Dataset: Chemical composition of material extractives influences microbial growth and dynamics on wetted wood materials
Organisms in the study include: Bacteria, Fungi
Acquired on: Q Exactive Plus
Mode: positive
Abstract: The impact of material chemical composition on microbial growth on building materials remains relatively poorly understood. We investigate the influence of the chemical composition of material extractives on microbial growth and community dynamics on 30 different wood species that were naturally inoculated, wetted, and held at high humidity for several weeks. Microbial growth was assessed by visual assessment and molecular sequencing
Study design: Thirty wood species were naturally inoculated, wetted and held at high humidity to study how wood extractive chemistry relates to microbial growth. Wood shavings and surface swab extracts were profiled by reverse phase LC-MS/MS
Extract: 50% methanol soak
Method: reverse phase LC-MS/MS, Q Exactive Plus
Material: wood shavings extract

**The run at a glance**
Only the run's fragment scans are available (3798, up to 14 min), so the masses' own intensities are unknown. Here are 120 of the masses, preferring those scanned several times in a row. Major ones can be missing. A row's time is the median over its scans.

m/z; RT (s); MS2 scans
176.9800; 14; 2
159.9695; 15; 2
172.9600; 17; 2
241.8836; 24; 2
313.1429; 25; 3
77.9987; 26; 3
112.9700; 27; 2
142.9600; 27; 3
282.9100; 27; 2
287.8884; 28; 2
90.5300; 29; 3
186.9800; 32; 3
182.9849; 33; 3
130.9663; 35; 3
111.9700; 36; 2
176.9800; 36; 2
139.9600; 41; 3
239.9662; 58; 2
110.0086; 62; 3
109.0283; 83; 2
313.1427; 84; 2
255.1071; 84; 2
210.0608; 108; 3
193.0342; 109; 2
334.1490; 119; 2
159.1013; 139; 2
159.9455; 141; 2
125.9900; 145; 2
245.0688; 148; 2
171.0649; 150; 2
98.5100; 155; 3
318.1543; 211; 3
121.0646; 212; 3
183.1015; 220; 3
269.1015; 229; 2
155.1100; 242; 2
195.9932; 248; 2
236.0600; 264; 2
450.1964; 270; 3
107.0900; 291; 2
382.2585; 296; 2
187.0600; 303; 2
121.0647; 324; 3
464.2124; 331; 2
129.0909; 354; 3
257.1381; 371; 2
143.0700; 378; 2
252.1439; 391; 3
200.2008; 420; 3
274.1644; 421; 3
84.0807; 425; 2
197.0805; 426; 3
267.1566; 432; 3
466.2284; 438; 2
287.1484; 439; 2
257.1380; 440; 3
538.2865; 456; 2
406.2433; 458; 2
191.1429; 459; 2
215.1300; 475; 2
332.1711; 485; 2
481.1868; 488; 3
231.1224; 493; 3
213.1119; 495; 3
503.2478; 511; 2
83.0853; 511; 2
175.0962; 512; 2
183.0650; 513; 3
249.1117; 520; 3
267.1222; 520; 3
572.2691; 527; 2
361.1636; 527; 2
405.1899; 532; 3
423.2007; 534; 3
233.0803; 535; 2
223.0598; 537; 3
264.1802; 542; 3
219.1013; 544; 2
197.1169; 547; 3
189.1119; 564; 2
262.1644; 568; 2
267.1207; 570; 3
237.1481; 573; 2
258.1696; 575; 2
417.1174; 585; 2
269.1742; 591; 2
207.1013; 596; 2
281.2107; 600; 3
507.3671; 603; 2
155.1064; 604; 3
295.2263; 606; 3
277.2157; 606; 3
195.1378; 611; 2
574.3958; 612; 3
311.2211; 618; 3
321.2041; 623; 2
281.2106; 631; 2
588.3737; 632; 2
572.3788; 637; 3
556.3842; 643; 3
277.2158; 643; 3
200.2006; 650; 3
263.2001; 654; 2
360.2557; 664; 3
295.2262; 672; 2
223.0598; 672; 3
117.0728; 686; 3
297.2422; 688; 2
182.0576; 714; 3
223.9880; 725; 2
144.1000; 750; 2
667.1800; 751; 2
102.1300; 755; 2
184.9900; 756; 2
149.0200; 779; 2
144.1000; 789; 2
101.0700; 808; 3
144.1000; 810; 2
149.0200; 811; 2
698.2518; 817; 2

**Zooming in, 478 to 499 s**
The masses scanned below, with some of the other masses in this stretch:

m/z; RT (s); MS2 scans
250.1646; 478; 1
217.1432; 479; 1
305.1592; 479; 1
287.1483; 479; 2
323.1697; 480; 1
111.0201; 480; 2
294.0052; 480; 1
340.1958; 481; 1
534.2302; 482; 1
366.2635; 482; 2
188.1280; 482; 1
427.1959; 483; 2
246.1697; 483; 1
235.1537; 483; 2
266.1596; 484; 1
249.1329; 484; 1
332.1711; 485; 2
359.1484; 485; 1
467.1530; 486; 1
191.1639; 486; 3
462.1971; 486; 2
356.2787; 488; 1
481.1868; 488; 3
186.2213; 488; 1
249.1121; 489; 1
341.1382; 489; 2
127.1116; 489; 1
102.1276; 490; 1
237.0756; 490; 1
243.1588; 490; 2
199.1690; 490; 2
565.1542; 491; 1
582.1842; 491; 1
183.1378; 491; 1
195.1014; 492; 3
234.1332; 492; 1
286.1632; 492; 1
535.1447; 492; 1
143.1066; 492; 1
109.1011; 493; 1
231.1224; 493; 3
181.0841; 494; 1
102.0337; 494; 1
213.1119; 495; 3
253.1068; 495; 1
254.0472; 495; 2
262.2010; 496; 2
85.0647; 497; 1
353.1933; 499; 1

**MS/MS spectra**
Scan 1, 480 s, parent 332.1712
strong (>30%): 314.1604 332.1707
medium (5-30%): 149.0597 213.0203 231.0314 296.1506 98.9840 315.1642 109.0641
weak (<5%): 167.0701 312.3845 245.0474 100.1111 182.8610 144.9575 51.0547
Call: Mass differences fit H2O to 314.1604, 2 H2O to 296.1506. Candidate ion formulas, none certain: C15H26NO7+ 0.43.

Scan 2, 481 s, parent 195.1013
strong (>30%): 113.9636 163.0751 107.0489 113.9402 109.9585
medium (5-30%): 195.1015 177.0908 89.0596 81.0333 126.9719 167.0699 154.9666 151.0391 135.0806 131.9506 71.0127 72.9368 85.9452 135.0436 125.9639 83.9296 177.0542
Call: C11H15O3+; most likely C11H14O3 as [M+H]+. No structure assigned.

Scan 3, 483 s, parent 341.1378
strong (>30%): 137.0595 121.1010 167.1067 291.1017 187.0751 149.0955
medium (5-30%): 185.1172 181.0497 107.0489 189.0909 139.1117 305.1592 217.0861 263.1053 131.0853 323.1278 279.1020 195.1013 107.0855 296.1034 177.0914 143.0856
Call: Ion formula C20H21O5+; adduct and structure open. (p = 1.00).
Peaks:
323.1278 C20H19O4+ (H2O lost)
291.1017 C19H15O3+
279.1020 C18H15O3+ (C2H6O2 lost)
263.1053 C18H15O2+ (C2H6O3 lost)
217.0861 C13H13O3+
195.1013 C11H15O3+
189.0909 C12H13O2+
187.0751 C12H11O2+
181.0497 C9H9O4+
177.0914 C11H13O2+
167.1067 C10H15O2+
149.0955 C10H13O+
143.0856 C11H11+
139.1117 C9H15O+
137.0595 C8H9O2+
131.0853 C10H11+
121.1010 C9H13+
107.0855 C8H11+
107.0489 C7H7O+

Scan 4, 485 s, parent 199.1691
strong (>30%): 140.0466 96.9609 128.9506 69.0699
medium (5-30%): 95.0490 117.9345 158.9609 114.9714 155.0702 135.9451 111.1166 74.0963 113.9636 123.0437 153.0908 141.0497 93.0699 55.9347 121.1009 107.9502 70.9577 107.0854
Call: C12H23O2+; most likely C12H22O2 as [M+H]+. No structure assigned. Some main peaks are unassigned, so the spectrum may be mixed.

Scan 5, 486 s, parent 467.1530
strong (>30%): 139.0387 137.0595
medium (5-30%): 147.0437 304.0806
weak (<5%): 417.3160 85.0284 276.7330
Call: C22H27O11+; most likely C22H26O11 as [M+H]+. No structure assigned. (p = 0.97). Class: Flavonoids.
Chance of each structure for C22H26O11 [M+H]+:
COc1cc(C2Oc3cc(O)cc(OC4OC(CO)C(O)C(O)C4O)c3CC2O)ccc1O (in silico), p=0.14
Symplocoside, COc1cc(C2Oc3cc(OC4OC(CO)C(O)C(O)C4O)cc(O)c3CC2O)ccc1O, p=0.06
none of these, p=0.80
Peaks:
147.0437 C9H7O2+
139.0387 C7H7O3+
137.0595 C8H9O2+

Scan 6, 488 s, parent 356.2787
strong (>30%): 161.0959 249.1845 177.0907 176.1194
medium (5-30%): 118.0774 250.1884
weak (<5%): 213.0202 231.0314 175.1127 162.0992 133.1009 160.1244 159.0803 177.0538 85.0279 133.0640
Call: Tentatively 1,4-bis(2-tert-butylperoxypropan-2-yl)benzene, CC(C)(C)OOC(C)(C)c1ccc(C(C)(C)OOC(C)(C)C)cc1 or a related isomer (C20H34O4, [M+NH4]+). (p = 0.51).
Chance of each structure for C20H34O4 [M+NH4]+:
1,4-bis(2-tert-butylperoxypropan-2-yl)benzene, CC(C)(C)OOC(C)(C)c1ccc(C(C)(C)OOC(C)(C)C)cc1, p=0.48
none of these, p=0.52
Peaks:
177.0907 C11H13O2+
176.1194 C12H16O+•
161.0959 C11H13O+
118.0774 C9H10+•

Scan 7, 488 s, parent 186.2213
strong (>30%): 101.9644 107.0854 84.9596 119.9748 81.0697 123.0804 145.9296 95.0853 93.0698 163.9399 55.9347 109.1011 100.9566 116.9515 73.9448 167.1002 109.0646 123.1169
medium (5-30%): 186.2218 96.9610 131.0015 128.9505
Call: Ion formula probably C12H28N+. Some main peaks are unassigned, so the spectrum may be mixed.

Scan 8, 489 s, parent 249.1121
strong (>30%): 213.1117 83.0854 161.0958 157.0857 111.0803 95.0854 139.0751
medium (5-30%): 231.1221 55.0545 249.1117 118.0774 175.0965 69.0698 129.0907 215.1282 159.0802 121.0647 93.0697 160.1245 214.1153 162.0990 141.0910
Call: Ion formula C14H17O4+; adduct and structure open. Possibly formed in the source. (p = 0.94).
Peaks:
249.1117 C14H17O4+ (precursor)
161.0958 C11H13O+ (C3H4O3 lost)
159.0802 C11H11O+ (C3H6O3 lost)
157.0857 C8H13O3+ (C6H4O lost)
141.0910 C8H13O2+
139.0751 C8H11O2+
129.0907 C7H13O2+
121.0647 C8H9O+
118.0774 C9H10+•
111.0803 C7H11O+
95.0854 C7H11+
93.0697 C7H9+
83.0854 C6H11+
69.0698 C5H9+
55.0545 C4H7+

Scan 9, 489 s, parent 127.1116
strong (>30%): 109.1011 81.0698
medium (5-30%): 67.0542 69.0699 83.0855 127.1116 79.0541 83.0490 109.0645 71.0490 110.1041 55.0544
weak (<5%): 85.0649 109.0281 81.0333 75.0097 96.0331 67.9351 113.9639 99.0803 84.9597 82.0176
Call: Ion formula C8H15O+; adduct and structure open. (p = 1.00).
Peaks:
127.1116 C8H15O+ (precursor)
109.1011 C8H13+ (H2O lost)
85.0649 C5H9O+ (C3H6 lost)
83.0855 C6H11+ (C2H4O lost)
83.0490 C5H7O+ (C3H8 lost)
81.0698 C6H9+ (C2H6O lost)
79.0541 C6H7+
71.0490 C4H7O+ (C4H8 lost)
69.0699 C5H9+ (C3H6O lost)
67.0542 C5H7+ (C3H8O lost)
55.0544 C4H7+ (C4H8O lost)

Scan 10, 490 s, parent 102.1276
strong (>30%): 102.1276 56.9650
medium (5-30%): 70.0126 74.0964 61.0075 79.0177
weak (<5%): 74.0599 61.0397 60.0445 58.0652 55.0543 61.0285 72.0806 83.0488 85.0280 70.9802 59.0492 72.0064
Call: C6H16N+; most likely C6H15N as [M+H]+. No structure assigned.

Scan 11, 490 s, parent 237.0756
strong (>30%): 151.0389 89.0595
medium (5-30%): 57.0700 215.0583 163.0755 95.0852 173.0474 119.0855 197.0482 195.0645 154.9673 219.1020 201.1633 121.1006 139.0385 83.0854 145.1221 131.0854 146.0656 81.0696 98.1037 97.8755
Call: Ion formula probably C12H13O5+. (p = 0.83).
Peaks:
195.0645 C10H11O4+ (C2H2O lost)
163.0755 C10H11O2+ (C2H2O3 lost)
151.0389 C8H7O3+ (C4H6O2 lost)
139.0385 C7H7O3+ (C5H6O2 lost)
131.0854 C10H11+
121.1006 C9H13+
119.0855 C9H11+
89.0595 C4H9O2+
81.0696 C6H9+
57.0700 C4H9+

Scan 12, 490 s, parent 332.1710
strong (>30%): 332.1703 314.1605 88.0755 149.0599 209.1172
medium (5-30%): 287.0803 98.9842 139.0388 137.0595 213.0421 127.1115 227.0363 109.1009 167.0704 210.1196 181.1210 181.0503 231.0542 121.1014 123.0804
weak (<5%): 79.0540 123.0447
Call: Mass differences fit H2O to 314.1605. Small ions: 139.0388 C7H7O3+, 127.1115 C8H15O+, 123.0804 C8H11O+, 123.0447 C7H7O2+, 121.1014 C9H13+, 109.1009 C8H13+, 88.0755 C4H10NO+, 79.0540 C6H7+. Candidate ion formulas, none certain: C15H26NO7+ 0.39.

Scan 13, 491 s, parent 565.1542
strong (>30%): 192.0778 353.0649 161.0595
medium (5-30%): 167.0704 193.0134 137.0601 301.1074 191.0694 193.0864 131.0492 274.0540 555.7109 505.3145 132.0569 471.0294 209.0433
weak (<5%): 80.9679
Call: Ion formula probably C26H29O14+. (p = 0.82).
Peaks:
353.0649 C19H13O7+
301.1074 C17H17O5+
209.0433 C10H9O5+
193.0864 C11H13O3+
193.0134 C9H5O5+
192.0778 C11H12O3+•
191.0694 C11H11O3+
167.0704 C9H11O3+
161.0595 C10H9O2+
137.0601 C8H9O2+
131.0492 C9H7O+

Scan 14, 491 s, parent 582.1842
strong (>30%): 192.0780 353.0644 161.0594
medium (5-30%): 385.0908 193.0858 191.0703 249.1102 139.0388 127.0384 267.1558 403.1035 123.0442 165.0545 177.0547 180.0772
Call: Small ions: 139.0388 C7H7O3+, 123.0442 C7H7O2+.

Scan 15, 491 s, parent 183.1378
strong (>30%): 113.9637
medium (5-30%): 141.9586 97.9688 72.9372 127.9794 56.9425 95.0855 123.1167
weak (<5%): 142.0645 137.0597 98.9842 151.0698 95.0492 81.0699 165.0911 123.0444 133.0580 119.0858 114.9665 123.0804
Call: C11H19O2+; most likely C11H18O2 as [M+H]+. No structure assigned. Some main peaks are unassigned, so the spectrum may be mixed.

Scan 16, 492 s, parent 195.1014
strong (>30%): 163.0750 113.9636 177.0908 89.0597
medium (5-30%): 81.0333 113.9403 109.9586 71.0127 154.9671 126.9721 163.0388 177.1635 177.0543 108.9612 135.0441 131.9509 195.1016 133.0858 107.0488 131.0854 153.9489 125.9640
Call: C11H15O3+; most likely C11H14O3 as [M+H]+. No structure assigned.

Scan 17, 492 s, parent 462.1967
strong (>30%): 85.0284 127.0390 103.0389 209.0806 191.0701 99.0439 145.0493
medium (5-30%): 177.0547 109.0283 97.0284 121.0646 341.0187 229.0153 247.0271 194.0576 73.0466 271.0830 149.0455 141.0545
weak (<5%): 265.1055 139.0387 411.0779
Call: C20H32NO11+; most likely C20H28O11 as [M+NH4]+. No structure assigned. (p = 0.93). Class: Saccharolipids.
Chance of each structure for C20H28O11 [M+NH4]+:
CC(O)(CC(=O)O)CC(=O)OCC1OC(OCCc2ccc(O)cc2)C(O)C(O)C1O (in silico), p=0.19
none of these, p=0.81
Peaks:
265.1055 C14H17O5+
209.0806 C11H13O4+
191.0701 C11H11O3+
177.0547 C10H9O3+
145.0493 C6H9O4+
141.0545 C7H9O3+
139.0387 C7H7O3+
127.0390 C6H7O3+
121.0646 C8H9O+
109.0283 C6H5O2+
103.0389 C4H7O3+
99.0439 C5H7O2+
97.0284 C5H5O2+
85.0284 C4H5O2+

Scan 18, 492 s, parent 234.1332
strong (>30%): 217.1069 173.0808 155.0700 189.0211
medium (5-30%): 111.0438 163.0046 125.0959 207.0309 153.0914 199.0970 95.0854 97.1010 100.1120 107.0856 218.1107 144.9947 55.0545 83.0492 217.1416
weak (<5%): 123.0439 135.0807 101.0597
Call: Ion formula C10H20NO5+; adduct and structure open. (p = 1.00).
Peaks:
217.1069 C10H17O5+ (NH3 lost)
199.0970 C10H15O4+ (H2O + NH3 lost)
173.0808 C8H13O4+ (C2H7NO lost)
155.0700 C8H11O3+
153.0914 C9H13O2+
135.0807 C9H11O+
125.0959 C8H13O+
123.0439 C7H7O2+
111.0438 C6H7O2+
107.0856 C8H11+
97.1010 C7H13+
95.0854 C7H11+
83.0492 C5H7O+
55.0545 C4H7+

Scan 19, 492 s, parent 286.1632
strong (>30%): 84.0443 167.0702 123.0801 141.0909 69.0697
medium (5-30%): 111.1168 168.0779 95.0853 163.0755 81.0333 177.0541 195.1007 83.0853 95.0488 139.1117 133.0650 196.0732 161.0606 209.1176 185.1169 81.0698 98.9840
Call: Mass differences fit C3H9NO2 to 195.1007. Small ions: 141.0909 C8H13O2+, 139.1117 C9H15O+, 111.1168 C8H15+, 95.0853 C7H11+, 84.0443 C4H6NO+, 83.0853 C6H11+, 81.0698 C6H9+, 81.0333 C5H5O+, 69.0697 C5H9+. Possible markers: 84.0443 (glutamate or glutamine fragment). Candidate ion formulas, none certain: C14H24NO5+ 0.21.

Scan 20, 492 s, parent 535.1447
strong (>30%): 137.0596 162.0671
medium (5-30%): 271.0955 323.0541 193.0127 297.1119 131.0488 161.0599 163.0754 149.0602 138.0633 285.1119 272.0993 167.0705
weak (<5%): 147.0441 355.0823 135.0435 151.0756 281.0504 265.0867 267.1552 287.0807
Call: Ion formula probably C25H27O13+. (p = 0.81).
Peaks:
323.0541 C18H11O6+
297.1119 C18H17O4+
285.1119 C17H17O4+
271.0955 C16H15O4+
193.0127 C9H5O5+
167.0705 C9H11O3+
163.0754 C10H11O2+
162.0671 C10H10O2+•
161.0599 C10H9O2+
149.0602 C9H9O2+
137.0596 C8H9O2+
131.0488 C9H7O+

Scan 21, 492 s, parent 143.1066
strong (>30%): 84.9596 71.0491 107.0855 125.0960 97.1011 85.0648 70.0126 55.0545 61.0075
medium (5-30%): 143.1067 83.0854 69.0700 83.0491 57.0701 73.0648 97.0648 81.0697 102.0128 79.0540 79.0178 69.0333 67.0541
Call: C8H15O2+; most likely C8H14O2 as [M+H]+. No structure assigned. (p = 0.89).
Peaks:
143.1067 C8H15O2+ (precursor)
125.0960 C8H13O+ (H2O lost)
107.0855 C8H11+ (2 H2O lost)
97.1011 C7H13+ (CH2O2 lost)
97.0648 C6H9O+ (C2H6O lost)
85.0648 C5H9O+ (C3H6O lost)
83.0854 C6H11+ (C2H4O2 lost)
83.0491 C5H7O+ (C3H8O lost)
81.0697 C6H9+ (C2H6O2 lost)
79.0540 C6H7+
73.0648 C4H9O+ (C4H6O lost)
71.0491 C4H7O+ (C4H8O lost)
69.0700 C5H9+ (C3H6O2 lost)
69.0333 C4H5O+ (C4H10O lost)
67.0541 C5H7+ (C3H8O2 lost)
57.0701 C4H9+ (C4H6O2 lost)
55.0545 C4H7+ (C4H8O2 lost)

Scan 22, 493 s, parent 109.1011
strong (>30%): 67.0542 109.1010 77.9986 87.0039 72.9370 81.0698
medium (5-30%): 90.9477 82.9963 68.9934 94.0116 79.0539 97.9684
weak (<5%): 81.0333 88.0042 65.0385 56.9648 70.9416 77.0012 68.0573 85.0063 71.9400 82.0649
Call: Ion formula probably C8H13+. Possibly formed in the source.

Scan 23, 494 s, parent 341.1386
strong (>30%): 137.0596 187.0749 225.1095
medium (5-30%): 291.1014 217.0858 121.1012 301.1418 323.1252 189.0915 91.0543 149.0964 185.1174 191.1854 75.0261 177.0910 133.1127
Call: Tentatively pinoresinol, COc1cc(C2OCC3C(c4ccc(O)c(OC)c4)OCC23)ccc1O or a related isomer (C20H22O6, [M+H-H2O]+). (p = 0.52).
Chance of each structure for C20H22O6 [M+H-H2O]+:
pinoresinol, COc1cc(C2OCC3C(c4ccc(O)c(OC)c4)OCC23)ccc1O, p=0.37
COc1cc(C2c3cc(O)c(OC)cc3CC3C(O)OCC23)ccc1O, p=0.06
none of these, p=0.57
Peaks:
291.1014 C19H15O3+
217.0858 C13H13O3+
189.0915 C12H13O2+
187.0749 C12H11O2+
177.0910 C11H13O2+
149.0964 C10H13O+
137.0596 C8H9O2+
121.1012 C9H13+
91.0543 C7H7+

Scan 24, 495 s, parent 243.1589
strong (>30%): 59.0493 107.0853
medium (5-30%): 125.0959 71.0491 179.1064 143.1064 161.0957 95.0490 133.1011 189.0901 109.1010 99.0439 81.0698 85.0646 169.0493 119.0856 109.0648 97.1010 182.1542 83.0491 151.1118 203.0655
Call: Ion formula C13H23O4+; adduct and structure open. (p = 0.96).
Peaks:
179.1064 C11H15O2+
161.0957 C11H13O+
151.1118 C10H15O+ (C3H8O3 lost)
143.1064 C8H15O2+
133.1011 C10H13+
125.0959 C8H13O+
119.0856 C9H11+
109.1010 C8H13+
109.0648 C7H9O+
107.0853 C8H11+
99.0439 C5H7O2+
97.1010 C7H13+
95.0490 C6H7O+
85.0646 C5H9O+
83.0491 C5H7O+
81.0698 C6H9+
71.0491 C4H7O+
59.0493 C3H7O+

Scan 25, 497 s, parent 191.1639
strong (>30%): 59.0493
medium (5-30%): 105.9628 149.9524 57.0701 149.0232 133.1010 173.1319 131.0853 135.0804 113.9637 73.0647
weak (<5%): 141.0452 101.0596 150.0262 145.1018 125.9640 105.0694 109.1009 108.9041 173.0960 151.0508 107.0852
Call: C10H23O3+; most likely C10H22O3 as [M+H]+. No structure assigned. (p = 0.90). Class: Organooxygen compounds.
Chance of each structure for C10H22O3 [M+H]+:
1-(1-butoxypropan-2-yloxy)propan-2-ol, CCCCOCC(C)OCC(C)O, p=0.20
2-(2-butoxypropoxy)propan-1-ol, CCCCOC(C)COC(C)CO, p=0.04
none of these, p=0.76
Peaks:
101.0596 C5H9O2+
73.0647 C4H9O+
59.0493 C3H7O+
57.0701 C4H9+

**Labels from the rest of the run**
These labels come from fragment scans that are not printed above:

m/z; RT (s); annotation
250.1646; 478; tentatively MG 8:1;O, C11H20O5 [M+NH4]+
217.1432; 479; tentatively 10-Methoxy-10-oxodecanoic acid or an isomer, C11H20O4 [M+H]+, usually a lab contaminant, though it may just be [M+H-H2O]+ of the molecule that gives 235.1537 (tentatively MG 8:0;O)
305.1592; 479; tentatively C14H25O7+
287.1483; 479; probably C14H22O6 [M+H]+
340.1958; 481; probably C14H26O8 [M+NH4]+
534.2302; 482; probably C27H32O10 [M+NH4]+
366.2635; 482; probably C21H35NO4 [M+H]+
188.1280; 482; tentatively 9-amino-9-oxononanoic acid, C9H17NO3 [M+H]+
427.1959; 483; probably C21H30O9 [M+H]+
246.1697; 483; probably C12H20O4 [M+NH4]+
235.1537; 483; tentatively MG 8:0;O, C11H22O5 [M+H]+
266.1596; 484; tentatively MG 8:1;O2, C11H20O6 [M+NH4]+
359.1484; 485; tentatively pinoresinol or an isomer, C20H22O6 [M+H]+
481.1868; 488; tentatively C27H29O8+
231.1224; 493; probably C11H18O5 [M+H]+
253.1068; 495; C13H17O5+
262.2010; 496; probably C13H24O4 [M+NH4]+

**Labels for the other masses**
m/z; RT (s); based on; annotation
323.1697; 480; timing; probably [M+H]+ of the molecule that gives 340.1958 (C14H26O8)
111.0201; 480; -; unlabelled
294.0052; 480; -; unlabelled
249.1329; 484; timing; probably [M+H]+ of the molecule that gives 266.1596 (tentatively MG 8:1;O2)
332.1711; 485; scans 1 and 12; unlabelled
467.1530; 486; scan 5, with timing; probably C22H26O11 [M+H]+, though it may just be [M+Na]+ of the molecule that gives 462.1971 (C20H28O11)
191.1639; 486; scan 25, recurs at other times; probably C10H22O3 [M+H]+ (perhaps background, or a peak's tail)
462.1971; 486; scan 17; probably C20H28O11 [M+NH4]+
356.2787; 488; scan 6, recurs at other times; tentatively 1,4-bis(2-tert-butylperoxypropan-2-yl)benzene or an isomer, C20H34O4 [M+NH4]+, usually a lab contaminant (perhaps background, or a peak's tail)
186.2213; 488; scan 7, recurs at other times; tentatively C12H28N+ (the spectrum may be mixed) (perhaps background, or a peak's tail)
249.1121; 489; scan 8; C14H17O4+
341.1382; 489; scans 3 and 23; tentatively pinoresinol or an isomer, C20H22O6 [M+H-H2O]+
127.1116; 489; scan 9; C8H15O+
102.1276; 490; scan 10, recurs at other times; probably C6H15N [M+H]+ (perhaps background, or a peak's tail)
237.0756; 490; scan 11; tentatively C12H13O5+
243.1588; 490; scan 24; C13H23O4+
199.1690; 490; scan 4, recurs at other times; probably C12H22O2 [M+H]+ (the spectrum may be mixed) (perhaps background, or a peak's tail)
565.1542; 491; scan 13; tentatively C26H29O14+
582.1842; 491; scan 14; unlabelled
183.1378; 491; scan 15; probably C11H18O2 [M+H]+ (the spectrum may be mixed)
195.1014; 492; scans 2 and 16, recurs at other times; probably C11H14O3 [M+H]+ (perhaps background, or a peak's tail)
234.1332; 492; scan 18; C10H20NO5+
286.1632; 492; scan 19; unlabelled
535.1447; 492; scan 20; tentatively C25H27O13+
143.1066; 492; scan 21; probably C8H14O2 [M+H]+
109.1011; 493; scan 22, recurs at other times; tentatively C8H13+ (perhaps background, or a peak's tail)
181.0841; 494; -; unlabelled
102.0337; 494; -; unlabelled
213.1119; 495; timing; probably [M+H-H2O]+ of the molecule that gives 231.1224 (C11H18O5)
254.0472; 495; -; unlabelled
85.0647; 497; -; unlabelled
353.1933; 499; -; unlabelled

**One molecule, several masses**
- At 481 s, 2 masses probably come from one molecule, C14H26O8: 340.1958 [M+NH4]+ and 323.1697 [M+H]+.
- At 484 s, 2 masses probably come from one molecule, tentatively MG 8:1;O2 (C11H20O6): 266.1596 [M+NH4]+ and 249.1329 [M+H]+.
- At 493 s, 2 masses probably come from one molecule, C11H18O5: 231.1224 [M+H]+ and 213.1119 [M+H-H2O]+.